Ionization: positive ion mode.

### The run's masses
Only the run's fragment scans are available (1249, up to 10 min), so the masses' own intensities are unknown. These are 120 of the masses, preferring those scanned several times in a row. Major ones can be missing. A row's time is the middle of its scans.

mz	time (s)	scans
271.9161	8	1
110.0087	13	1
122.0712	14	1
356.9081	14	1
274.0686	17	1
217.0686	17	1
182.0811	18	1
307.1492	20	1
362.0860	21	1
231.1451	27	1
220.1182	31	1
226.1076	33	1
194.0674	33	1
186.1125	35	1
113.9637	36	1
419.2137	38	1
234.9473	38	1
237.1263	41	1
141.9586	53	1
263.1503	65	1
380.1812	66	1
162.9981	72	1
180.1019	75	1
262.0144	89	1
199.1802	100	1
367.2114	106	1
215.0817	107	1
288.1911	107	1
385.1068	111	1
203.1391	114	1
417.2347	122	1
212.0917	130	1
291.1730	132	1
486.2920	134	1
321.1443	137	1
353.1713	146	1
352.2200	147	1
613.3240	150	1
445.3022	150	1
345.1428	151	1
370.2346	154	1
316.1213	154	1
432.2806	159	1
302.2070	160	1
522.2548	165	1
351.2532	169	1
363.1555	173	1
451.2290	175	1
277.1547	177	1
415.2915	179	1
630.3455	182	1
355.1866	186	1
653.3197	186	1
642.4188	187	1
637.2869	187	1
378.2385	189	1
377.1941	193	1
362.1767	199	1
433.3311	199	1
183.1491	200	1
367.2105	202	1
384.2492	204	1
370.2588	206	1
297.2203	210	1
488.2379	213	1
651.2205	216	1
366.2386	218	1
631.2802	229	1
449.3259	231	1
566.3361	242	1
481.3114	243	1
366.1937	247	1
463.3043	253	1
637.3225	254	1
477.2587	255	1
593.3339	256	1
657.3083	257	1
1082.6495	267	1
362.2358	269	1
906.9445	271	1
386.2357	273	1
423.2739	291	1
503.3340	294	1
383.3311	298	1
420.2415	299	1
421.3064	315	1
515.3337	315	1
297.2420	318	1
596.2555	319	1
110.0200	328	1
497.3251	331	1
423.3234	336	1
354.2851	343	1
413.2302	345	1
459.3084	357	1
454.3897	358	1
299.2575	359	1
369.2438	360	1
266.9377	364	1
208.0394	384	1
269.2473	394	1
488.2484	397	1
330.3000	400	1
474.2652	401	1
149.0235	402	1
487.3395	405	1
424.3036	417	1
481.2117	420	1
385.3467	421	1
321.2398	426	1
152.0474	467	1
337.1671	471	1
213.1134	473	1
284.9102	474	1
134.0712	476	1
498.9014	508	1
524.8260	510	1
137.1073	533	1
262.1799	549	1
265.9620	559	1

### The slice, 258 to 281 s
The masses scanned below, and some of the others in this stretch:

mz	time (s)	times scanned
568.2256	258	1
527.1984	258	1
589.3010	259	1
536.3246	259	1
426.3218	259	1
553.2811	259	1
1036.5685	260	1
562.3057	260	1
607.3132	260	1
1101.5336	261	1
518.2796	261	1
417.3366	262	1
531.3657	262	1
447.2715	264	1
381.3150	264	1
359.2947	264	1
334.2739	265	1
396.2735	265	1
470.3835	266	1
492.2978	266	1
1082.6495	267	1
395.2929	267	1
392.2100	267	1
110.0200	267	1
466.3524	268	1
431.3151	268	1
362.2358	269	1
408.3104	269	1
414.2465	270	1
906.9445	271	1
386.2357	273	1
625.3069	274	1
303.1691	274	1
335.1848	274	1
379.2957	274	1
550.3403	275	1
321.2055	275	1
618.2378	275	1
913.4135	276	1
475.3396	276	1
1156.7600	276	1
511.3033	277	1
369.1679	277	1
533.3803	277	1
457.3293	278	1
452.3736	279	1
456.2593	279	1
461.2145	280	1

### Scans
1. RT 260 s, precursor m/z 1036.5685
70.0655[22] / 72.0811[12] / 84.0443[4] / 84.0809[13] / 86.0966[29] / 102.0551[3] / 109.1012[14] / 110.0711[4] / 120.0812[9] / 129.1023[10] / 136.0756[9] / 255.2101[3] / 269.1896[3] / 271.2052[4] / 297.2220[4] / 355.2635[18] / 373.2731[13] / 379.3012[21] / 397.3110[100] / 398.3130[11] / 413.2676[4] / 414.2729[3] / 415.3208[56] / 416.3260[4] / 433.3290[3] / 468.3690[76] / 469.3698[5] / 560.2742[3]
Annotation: By mass alone: 129.1023 C6H13N2O+, 120.0812 C8H10N+, 109.1012 C8H13+, 86.0966 C5H12N+, 84.0809 C5H10N+, 72.0811 C4H10N+, 70.0655 C4H8N+. Commonly read as 86.0966 (leucine or isoleucine immonium), 70.0655 (proline immonium), though other structures fit. No confident formula. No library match.

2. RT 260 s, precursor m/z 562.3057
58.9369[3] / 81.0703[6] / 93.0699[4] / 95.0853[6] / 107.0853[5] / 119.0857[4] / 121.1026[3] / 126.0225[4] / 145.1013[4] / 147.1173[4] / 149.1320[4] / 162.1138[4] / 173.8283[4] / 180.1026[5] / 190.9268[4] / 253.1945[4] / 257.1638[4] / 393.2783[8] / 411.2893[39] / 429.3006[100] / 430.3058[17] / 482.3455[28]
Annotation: The ion is C27H48NO9S+. A better scan would help confirm this.

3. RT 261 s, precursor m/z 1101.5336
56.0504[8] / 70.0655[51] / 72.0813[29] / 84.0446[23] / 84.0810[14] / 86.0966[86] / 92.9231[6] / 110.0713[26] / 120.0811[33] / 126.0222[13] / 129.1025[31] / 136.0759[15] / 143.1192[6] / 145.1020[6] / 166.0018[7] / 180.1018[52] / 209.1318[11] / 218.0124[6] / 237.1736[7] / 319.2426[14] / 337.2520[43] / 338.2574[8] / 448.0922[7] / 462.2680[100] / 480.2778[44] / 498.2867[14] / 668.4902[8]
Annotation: By mass alone: 145.1020 C11H13+, 136.0759 C8H10NO+, 129.1025 C6H13N2O+, 120.0811 C8H10N+, 110.0713 C5H8N3+, 86.0966 C5H12N+, 84.0810 C5H10N+, 84.0446 C4H6NO+, 72.0813 C4H10N+, 70.0655 C4H8N+. Commonly read as 136.0759 (tyrosine immonium), 120.0811 (phenylalanine immonium), 110.0713 (histidine immonium), though other structures fit. No confident formula. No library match.

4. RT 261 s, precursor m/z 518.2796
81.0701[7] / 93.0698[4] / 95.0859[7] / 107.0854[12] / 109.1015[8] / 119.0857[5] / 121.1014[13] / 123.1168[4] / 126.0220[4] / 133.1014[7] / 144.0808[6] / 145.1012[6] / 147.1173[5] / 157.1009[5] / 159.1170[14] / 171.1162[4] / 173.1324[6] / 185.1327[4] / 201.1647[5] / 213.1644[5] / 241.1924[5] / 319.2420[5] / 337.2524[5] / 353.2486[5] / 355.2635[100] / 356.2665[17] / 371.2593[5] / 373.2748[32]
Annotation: By mass alone: 173.1324 C13H17+, 159.1170 C12H15+, 157.1009 C12H13+, 145.1012 C11H13+, 144.0808 C10H10N+, 133.1014 C10H13+, 121.1014 C9H13+, 119.0857 C9H11+, 109.1015 C8H13+, 107.0854 C8H11+, 95.0859 C7H11+, 81.0701 C6H9+. No confident formula. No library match.

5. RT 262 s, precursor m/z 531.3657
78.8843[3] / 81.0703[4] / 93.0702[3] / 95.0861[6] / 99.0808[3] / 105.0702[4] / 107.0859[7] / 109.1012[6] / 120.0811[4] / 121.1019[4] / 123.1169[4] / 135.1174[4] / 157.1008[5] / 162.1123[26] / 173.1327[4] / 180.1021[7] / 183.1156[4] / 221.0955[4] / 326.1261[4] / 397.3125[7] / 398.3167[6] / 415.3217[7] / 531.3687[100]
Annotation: By mass alone: 173.1327 C13H17+, 157.1008 C12H13+, 135.1174 C10H15+, 123.1169 C9H15+, 121.1019 C9H13+, 120.0811 C8H10N+, 109.1012 C8H13+, 107.0859 C8H11+, 105.0702 C8H9+, 99.0808 C6H11O+, 95.0861 C7H11+, 93.0702 C7H9+, 81.0703 C6H9+. Commonly read as 120.0811 (phenylalanine immonium), though other structures fit. No confident formula. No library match.

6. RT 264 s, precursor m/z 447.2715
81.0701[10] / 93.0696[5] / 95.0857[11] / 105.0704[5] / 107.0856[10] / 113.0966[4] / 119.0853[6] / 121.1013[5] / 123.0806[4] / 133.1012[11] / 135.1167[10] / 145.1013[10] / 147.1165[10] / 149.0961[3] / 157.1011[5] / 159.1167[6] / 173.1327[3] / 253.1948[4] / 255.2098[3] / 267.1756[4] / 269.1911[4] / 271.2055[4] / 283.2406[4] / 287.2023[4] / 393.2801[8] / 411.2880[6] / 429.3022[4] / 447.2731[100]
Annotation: Ion formula probably C24H40NaO6+.
Fragment ions: 81.0701: C6H9+ | 93.0696: C7H9+ | 95.0857: C7H11+ | 105.0704: C8H9+ | 107.0856: C8H11+ | 113.0966: C7H13O+ | 119.0853: C9H11+ | 121.1013: C9H13+ | 123.0806: C8H11O+ | 133.1012: C10H13+ | 135.1167: C10H15+ | 145.1013: C11H13+ | 147.1165: C11H15+ | 149.0961: C10H13O+ | 157.1011: C12H13+ | 159.1167: C12H15+ | 173.1327: C13H17+ | 271.2055: C19H27O+ | 447.2731: C24H40NaO6+ (precursor)

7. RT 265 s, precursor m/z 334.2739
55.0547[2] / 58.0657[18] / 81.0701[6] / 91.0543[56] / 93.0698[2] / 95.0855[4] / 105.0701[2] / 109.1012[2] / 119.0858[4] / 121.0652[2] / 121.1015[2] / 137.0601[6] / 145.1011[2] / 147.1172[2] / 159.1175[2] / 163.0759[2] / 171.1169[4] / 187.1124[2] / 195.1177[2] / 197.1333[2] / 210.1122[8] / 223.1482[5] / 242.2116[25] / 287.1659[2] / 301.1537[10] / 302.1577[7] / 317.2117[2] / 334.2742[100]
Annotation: Likely formula C21H36NO2 ([M]+, ion C21H36NO2+). Class: Benzene and substituted derivatives.
Fragment ions: 58.0657: C3H8N+ | 81.0701: C6H9+ | 91.0543: C7H7+ | 93.0698: C7H9+ | 95.0855: C7H11+ | 109.1012: C8H13+ | 119.0858: C9H11+ | 137.0601: C8H9O2+ | 145.1011: C11H13+ | 159.1175: C12H15+ | 171.1169: C13H15+ | 242.2116: C14H28NO2+ loss of C7H8 | 334.2742: C21H36NO2+ (precursor)
Structure candidates for C21H36NO2 [M]+, most likely first: 0.22 C[N+](C)(CCCCCCCCCCCC(=O)O)Cc1ccccc1 (in silico) | 0.78 something else

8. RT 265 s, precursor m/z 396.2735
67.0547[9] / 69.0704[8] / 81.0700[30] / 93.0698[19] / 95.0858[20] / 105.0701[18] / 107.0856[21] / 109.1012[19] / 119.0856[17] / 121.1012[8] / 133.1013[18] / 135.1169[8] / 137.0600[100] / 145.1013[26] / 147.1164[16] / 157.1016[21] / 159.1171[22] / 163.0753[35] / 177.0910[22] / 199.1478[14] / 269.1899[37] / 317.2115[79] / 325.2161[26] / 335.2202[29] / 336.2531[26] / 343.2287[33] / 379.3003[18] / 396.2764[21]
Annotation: Ion formula probably C22H38NO5+.
Fragment ions: 67.0547: C5H7+ | 69.0704: C5H9+ | 81.0700: C6H9+ | 93.0698: C7H9+ | 95.0858: C7H11+ | 105.0701: C8H9+ | 107.0856: C8H11+ | 109.1012: C8H13+ | 119.0856: C9H11+ | 121.1012: C9H13+ | 133.1013: C10H13+ | 135.1169: C10H15+ | 137.0600: C8H9O2+ | 145.1013: C11H13+ | 147.1164: C11H15+ | 157.1016: C12H13+ | 159.1171: C12H15+ | 163.0753: C10H11O2+ | 177.0910: C11H13O2+ | 199.1478: C15H19+ | 269.1899: C19H25O+ | 317.2115: C20H29O3+ | 325.2161: C22H29O2+ | 336.2531: C20H34NO3+ loss of C2H4O2 | 343.2287: C22H31O3+ loss of 2 H2O + NH3 | 396.2764: C22H38NO5+ (precursor)

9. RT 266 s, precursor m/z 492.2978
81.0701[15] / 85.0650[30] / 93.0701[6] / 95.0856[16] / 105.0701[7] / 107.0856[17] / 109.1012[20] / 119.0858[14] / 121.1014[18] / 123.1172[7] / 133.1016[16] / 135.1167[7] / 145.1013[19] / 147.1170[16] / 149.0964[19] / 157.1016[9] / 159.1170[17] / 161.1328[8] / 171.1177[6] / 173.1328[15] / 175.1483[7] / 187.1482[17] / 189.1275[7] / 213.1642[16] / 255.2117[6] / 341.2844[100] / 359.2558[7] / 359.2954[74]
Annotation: Likely formula C24H42O7S ([M+NH4]+, ion C24H46NO7S+). Class: Steroids and steroid derivatives.
Fragment ions: 81.0701: C6H9+ | 85.0650: C5H9O+ | 93.0701: C7H9+ | 95.0856: C7H11+ | 105.0701: C8H9+ | 107.0856: C8H11+ | 109.1012: C8H13+ | 119.0858: C9H11+ | 121.1014: C9H13+ | 123.1172: C9H15+ | 133.1016: C10H13+ | 135.1167: C10H15+ | 145.1013: C11H13+ | 147.1170: C11H15+ | 149.0964: C10H13O+ | 157.1016: C12H13+ | 159.1170: C12H15+ | 161.1328: C12H17+ | 171.1177: C13H15+ | 173.1328: C13H17+ | 175.1483: C13H19+ | 187.1482: C14H19+ | 189.1275: C13H17O+ | 213.1642: C16H21+ | 255.2117: C19H27+
Structure candidates for C24H42O7S [M+NH4]+, most likely first: 0.08 Petromyzonol sulfate, CC(CCCOS(=O)(=O)O)C1CCC2C3C(O)CC4CC(O)CCC4(C)C3CC(O)C12C | 0.07 CC(CCCO)C1CCC2C3C(O)CC4CC(OS(=O)(=O)O)CCC4(C)C3CC(O)C12C (in silico) | 0.03 CC(CCCO)C1CCC2C3C(OS(=O)(=O)O)CC4CC(O)CCC4(C)C3CC(O)C12C (in silico) | 0.82 something else

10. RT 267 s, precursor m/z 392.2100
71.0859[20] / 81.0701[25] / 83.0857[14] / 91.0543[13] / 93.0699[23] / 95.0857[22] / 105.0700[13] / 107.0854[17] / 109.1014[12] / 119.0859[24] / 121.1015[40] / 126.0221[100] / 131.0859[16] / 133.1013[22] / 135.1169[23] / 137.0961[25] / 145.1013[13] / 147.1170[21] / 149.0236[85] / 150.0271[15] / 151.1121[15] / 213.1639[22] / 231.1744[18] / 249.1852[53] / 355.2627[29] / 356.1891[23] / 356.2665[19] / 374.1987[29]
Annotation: Mass differences fit H2O to 374.1987, 2 H2O to 356.1891. Formula candidates: C20H31N3O3P+, score 0.77; C21H31ClN3O2+, score 0.20. The first would be C20H30N3O3P as [M+H]+. Assuming C20H31N3O3P+: assigned product ions: 213.1639 C16H21+, 147.1170 C11H15+, 145.1013 C11H13+, 135.1169 C10H15+, 133.1013 C10H13+, 131.0859 C10H11+, 121.1015 C9H13+, 119.0859 C9H11+, 109.1014 C8H13+, 107.0854 C8H11+, 105.0700 C8H9+, 95.0857 C7H11+, 93.0699 C7H9+, 91.0543 C7H7+, 83.0857 C6H11+, 81.0701 C6H9+, 71.0859 C5H11+. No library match.

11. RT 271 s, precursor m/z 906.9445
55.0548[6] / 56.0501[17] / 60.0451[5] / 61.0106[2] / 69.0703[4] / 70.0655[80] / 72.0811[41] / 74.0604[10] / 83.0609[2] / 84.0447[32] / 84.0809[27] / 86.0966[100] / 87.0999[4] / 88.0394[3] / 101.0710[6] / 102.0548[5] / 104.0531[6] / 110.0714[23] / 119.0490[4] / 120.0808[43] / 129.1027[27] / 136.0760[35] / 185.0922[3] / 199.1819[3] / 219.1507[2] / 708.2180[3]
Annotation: By mass alone: 136.0760 C8H10NO+, 129.1027 C6H13N2O+, 120.0808 C8H10N+, 110.0714 C5H8N3+, 102.0548 C4H8NO2+, 101.0710 C4H9N2O+, 86.0966 C5H12N+, 84.0809 C5H10N+, 84.0447 C4H6NO+, 74.0604 C3H8NO+, 72.0811 C4H10N+, 70.0655 C4H8N+, 60.0451 C2H6NO+, 56.0501 C3H6N+, 55.0548 C4H7+. Commonly read as 136.0760 (tyrosine immonium), 120.0808 (phenylalanine immonium), 110.0714 (histidine immonium), though other structures fit. No confident formula. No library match.

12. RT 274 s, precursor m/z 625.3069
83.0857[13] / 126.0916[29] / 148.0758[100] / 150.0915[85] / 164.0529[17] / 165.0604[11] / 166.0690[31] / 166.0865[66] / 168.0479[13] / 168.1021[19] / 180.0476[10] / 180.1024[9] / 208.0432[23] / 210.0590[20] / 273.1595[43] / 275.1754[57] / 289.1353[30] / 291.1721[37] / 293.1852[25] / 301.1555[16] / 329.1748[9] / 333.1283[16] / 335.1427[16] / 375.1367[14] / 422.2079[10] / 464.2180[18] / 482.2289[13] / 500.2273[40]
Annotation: Likely formula C33H44N4O6S ([M+H]+, ion C33H45N4O6S+). Class: Tetrapyrroles and derivatives.
Fragment ions: 83.0857: C6H11+ | 126.0916: C7H12NO+ | 148.0758: C9H10NO+ | 150.0915: C9H12NO+ | 164.0529: C9H10NS+ | 165.0604: C9H11NS+• | 166.0690: C9H12NS+ | 166.0865: C9H12NO2+ | 168.0479: C8H10NOS+ | 168.1021: C9H14NO2+ | 180.0476: C9H10NOS+ | 180.1024: C10H14NO2+ | 208.0432: C10H10NO2S+ | 210.0590: C10H12NO2S+ | 273.1595: C16H21N2O2+ | 275.1754: C16H23N2O2+ | 291.1721: C19H21N3+• | 293.1852: C16H25N2O3+ | 375.1367: C19H23N2O4S+ | 422.2079: C24H28N3O4+ | 482.2289: C26H32N3O6+ | 500.2273: C31H34NO3S+

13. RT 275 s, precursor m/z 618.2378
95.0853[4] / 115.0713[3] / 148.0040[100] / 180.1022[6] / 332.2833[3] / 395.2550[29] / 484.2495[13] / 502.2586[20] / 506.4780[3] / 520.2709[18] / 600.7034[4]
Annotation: [M+Na]+ of C26H45NO10S2; a weak lead is 3-Sulfocholyltaurine, CC(CCC(=O)NCCS(=O)(=O)O)C1CCC2C3C(O)CC4CC(OS(=O)(=O)O)CCC4(C)C3CC(O)C12C or something close to it. Class: Steroids and steroid derivatives.
Fragment ions: 95.0853: C7H11+ | 180.1022: C10H14NO2+ | 484.2495: C25H40O7S+• | 520.2709: C26H43NNaO6S+ loss of H2O4S
Structure candidates for C26H45NO10S2 [M+Na]+, most likely first: 0.14 3-Sulfocholyltaurine, CC(CCC(=O)NCCS(=O)(=O)O)C1CCC2C3C(O)CC4CC(OS(=O)(=O)O)CCC4(C)C3CC(O)C12C | 0.09 CC(CCC(=O)NCCS(=O)(=O)O)C1CCC2C3C(OS(=O)(=O)O)CC4CC(O)CCC4(C)C3CC(O)C12C | 0.07 CC(CCC(=O)NCCS(=O)(=O)O)C1CCC2C3C(OS(=O)(=O)O)C(O)C4CC(O)CCC4(C)C3CCC12C | 0.70 something else

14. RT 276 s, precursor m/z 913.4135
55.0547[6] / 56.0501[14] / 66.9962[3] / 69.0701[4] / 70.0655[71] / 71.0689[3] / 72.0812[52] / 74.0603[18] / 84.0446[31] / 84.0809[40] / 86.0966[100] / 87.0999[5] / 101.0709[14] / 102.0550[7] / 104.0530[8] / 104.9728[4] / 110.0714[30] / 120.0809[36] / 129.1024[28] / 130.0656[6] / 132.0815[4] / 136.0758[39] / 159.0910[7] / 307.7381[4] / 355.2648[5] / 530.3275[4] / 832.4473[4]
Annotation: By mass alone: 159.0910 C10H11N2+, 136.0758 C8H10NO+, 130.0656 C9H8N+, 129.1024 C6H13N2O+, 120.0809 C8H10N+, 110.0714 C5H8N3+, 102.0550 C4H8NO2+, 101.0709 C4H9N2O+, 86.0966 C5H12N+, 84.0809 C5H10N+, 84.0446 C4H6NO+, 74.0603 C3H8NO+, 72.0812 C4H10N+, 70.0655 C4H8N+, 56.0501 C3H6N+, 55.0547 C4H7+. Commonly read as 136.0758 (tyrosine immonium), 120.0809 (phenylalanine immonium), 110.0714 (histidine immonium), though other structures fit. No confident formula. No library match.

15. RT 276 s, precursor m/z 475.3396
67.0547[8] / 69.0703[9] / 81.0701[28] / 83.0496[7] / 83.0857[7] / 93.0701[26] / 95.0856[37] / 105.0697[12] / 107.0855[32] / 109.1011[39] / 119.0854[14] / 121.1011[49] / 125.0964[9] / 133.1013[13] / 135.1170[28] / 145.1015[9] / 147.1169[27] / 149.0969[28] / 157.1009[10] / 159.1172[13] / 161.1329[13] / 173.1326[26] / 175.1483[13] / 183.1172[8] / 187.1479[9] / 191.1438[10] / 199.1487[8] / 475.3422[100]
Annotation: By mass alone: 173.1326 C13H17+, 161.1329 C12H17+, 159.1172 C12H15+, 157.1009 C12H13+, 149.0969 C10H13O+, 147.1169 C11H15+, 145.1015 C11H13+, 135.1170 C10H15+, 133.1013 C10H13+, 125.0964 C8H13O+, 121.1011 C9H13+, 119.0854 C9H11+, 109.1011 C8H13+, 107.0855 C8H11+, 105.0697 C8H9+, 95.0856 C7H11+, 93.0701 C7H9+, 83.0857 C6H11+, 83.0496 C5H7O+, 81.0701 C6H9+, 69.0703 C5H9+, 67.0547 C5H7+. No confident formula. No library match.

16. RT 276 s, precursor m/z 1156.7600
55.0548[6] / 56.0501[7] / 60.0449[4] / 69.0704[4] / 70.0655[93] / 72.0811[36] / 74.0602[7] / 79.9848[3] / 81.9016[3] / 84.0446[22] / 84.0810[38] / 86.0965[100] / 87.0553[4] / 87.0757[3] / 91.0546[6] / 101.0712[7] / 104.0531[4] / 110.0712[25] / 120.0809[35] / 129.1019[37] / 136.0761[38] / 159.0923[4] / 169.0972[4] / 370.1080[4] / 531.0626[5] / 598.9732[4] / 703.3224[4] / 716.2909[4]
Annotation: By mass alone: 136.0761 C8H10NO+, 120.0809 C8H10N+, 110.0712 C5H8N3+, 101.0712 C4H9N2O+, 91.0546 C7H7+, 86.0965 C5H12N+, 84.0810 C5H10N+, 84.0446 C4H6NO+, 74.0602 C3H8NO+, 72.0811 C4H10N+, 70.0655 C4H8N+, 56.0501 C3H6N+, 55.0548 C4H7+. Commonly read as 136.0761 (tyrosine immonium), 120.0809 (phenylalanine immonium), 110.0712 (histidine immonium), though other structures fit. No confident formula. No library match.

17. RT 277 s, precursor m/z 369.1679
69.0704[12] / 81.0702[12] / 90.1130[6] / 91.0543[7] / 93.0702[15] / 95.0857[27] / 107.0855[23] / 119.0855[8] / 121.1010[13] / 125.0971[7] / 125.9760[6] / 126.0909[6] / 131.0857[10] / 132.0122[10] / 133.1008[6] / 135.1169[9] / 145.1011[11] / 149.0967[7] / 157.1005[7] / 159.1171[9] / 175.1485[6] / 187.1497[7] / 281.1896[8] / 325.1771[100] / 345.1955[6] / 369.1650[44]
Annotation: Ion formula probably C20H26NaO5+.
Fragment ions: 69.0704: C5H9+ | 81.0702: C6H9+ | 91.0543: C7H7+ | 93.0702: C7H9+ | 95.0857: C7H11+ | 107.0855: C8H11+ | 119.0855: C9H11+ | 121.1010: C9H13+ | 125.0971: C8H13O+ | 131.0857: C10H11+ | 133.1008: C10H13+ | 135.1169: C10H15+ | 145.1011: C11H13+ | 149.0967: C10H13O+ | 157.1005: C12H13+ | 159.1171: C12H15+ | 175.1485: C13H19+ | 325.1771: C19H26NaO3+ loss of CO2 | 369.1650: C20H26NaO5+ (precursor)

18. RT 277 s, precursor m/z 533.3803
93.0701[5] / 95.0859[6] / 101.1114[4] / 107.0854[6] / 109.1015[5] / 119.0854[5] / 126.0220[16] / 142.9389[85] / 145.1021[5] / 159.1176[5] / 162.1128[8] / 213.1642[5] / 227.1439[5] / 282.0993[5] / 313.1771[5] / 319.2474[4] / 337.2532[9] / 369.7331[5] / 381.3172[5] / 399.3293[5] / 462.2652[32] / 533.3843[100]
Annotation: By mass alone: 162.1128 C7H16NO3+, 159.1176 C12H15+, 119.0854 C9H11+, 109.1015 C8H13+, 107.0854 C8H11+, 95.0859 C7H11+, 93.0701 C7H9+. No confident formula. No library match.

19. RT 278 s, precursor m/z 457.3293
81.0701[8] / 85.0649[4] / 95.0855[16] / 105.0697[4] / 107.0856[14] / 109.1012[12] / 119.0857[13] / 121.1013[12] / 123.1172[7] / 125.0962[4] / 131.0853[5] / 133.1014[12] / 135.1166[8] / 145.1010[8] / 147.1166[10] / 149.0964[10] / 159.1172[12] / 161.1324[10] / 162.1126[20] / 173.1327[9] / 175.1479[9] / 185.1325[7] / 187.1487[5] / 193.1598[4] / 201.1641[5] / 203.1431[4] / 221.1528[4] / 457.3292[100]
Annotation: Ion formula probably C29H45O4+. A better scan would help confirm this.
Fragment ions: 81.0701: C6H9+ | 85.0649: C5H9O+ | 95.0855: C7H11+ | 105.0697: C8H9+ | 107.0856: C8H11+ | 109.1012: C8H13+ | 119.0857: C9H11+ | 121.1013: C9H13+ | 123.1172: C9H15+ | 125.0962: C8H13O+ | 131.0853: C10H11+ | 133.1014: C10H13+ | 135.1166: C10H15+ | 145.1010: C11H13+ | 147.1166: C11H15+ | 149.0964: C10H13O+ | 159.1172: C12H15+ | 161.1324: C12H17+ | 173.1327: C13H17+ | 175.1479: C13H19+ | 185.1325: C14H17+ | 187.1487: C14H19+ | 193.1598: C13H21O+ | 201.1641: C15H21+ | 203.1431: C14H19O+ | 221.1528: C14H21O2+ | 457.3292: C29H45O4+ (precursor)

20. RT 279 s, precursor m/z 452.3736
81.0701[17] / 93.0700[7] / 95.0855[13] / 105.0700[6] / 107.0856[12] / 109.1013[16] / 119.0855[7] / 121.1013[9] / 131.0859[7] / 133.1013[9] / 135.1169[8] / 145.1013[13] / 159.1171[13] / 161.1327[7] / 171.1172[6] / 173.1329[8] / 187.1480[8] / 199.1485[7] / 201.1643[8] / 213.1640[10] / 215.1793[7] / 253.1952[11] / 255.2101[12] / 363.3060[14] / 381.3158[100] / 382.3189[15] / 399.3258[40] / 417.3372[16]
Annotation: Likely formula C27H46O4 ([M+NH4]+, ion C27H50NO4+).
Fragment ions: 81.0701: C6H9+ | 93.0700: C7H9+ | 95.0855: C7H11+ | 105.0700: C8H9+ | 107.0856: C8H11+ | 109.1013: C8H13+ | 119.0855: C9H11+ | 121.1013: C9H13+ | 131.0859: C10H11+ | 133.1013: C10H13+ | 135.1169: C10H15+ | 145.1013: C11H13+ | 159.1171: C12H15+ | 161.1327: C12H17+ | 171.1172: C13H15+ | 173.1329: C13H17+ | 187.1480: C14H19+ | 199.1485: C15H19+ | 201.1643: C15H21+ | 213.1640: C16H21+ | 215.1793: C16H23+ | 363.3060: C27H39+ | 381.3158: C27H41O+ | 399.3258: C27H43O2+ loss of 2 H2O + NH3 | 417.3372: C27H45O3+ loss of H2O + NH3
Structure candidates for C27H46O4 [M+NH4]+, most likely first: 0.12 3alpha,7alpha,12alpha-trihydroxy-5beta-cholestan-26-al, CC(C=O)CCCC(C)C1CCC2C3C(O)CC4CC(O)CCC4(C)C3CC(O)C12C | 0.04 5-Cholestene-3beta,7alpha,12alpha,25-tetrol, CC(CCCC(C)(C)O)C1CCC2C3C(O)C=C4CC(O)CCC4(C)C3CC(O)C12C | 0.03 CC(CCC(O)C(C)(C)O)C1CCC2C3C(O)CC4CC(=O)CCC4(C)C3CCC12C | 0.81 something else

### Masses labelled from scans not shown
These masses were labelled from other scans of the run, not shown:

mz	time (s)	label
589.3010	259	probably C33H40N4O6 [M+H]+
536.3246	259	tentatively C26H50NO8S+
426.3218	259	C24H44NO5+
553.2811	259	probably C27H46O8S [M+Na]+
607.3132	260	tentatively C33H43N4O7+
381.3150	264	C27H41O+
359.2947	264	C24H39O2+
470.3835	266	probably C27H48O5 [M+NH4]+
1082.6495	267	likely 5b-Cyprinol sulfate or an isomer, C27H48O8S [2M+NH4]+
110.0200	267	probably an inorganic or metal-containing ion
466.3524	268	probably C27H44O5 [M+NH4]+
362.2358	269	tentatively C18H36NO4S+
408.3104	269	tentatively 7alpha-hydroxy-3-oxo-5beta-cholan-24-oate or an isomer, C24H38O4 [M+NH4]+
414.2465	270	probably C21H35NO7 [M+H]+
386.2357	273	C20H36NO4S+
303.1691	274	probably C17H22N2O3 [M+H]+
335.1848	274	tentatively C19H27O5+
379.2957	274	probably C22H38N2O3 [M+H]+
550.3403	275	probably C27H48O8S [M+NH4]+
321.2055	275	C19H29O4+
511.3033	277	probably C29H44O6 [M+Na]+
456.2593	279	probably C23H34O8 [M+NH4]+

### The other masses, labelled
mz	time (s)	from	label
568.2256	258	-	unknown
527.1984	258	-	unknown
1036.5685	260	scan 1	unknown
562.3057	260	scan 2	probably C27H48NO9S+
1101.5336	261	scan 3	unknown
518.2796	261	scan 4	unknown
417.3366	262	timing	probably [M+H-2H2O]+ of the molecule that gives 470.3835 (C27H48O5)
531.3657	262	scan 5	unknown
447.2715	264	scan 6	tentatively C24H40NaO6+
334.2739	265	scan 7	probably C21H36NO2 [M]+
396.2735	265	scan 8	tentatively C22H38NO5+
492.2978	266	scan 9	probably C24H42O7S [M+NH4]+
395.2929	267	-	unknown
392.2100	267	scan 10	unknown
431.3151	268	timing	probably [M+H-H2O]+ of the molecule that gives 466.3524 (C27H44O5)
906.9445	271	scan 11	unknown
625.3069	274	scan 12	probably C33H44N4O6S [M+H]+
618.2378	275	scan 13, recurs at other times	tentatively 3-Sulfocholyltaurine or an isomer, C26H45NO10S2 [M+Na]+ (perhaps background, or a peak's tail)
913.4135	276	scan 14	unknown
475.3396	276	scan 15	unknown
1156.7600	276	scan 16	unknown
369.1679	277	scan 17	tentatively C20H26NaO5+
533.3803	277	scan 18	unknown
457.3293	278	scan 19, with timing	tentatively C29H45O4+, though it may just be [M+Na]+ of the molecule that gives 452.3736 (C27H46O4)
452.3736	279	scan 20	probably C27H46O4 [M+NH4]+
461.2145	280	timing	probably [M+Na]+ of the molecule that gives 456.2593 (C23H34O8)

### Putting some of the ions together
- At 266 s, 2 masses probably come from one molecule, C27H48O5: 470.3835 [M+NH4]+ and 417.3366 [M+H-2H2O]+.
- At 268 s, 2 masses probably come from one molecule, C27H44O5: 466.3524 [M+NH4]+ and 431.3151 [M+H-H2O]+.
- At 279 s, 2 masses probably come from one molecule, C23H34O8: 456.2593 [M+NH4]+ and 461.2145 [M+Na]+.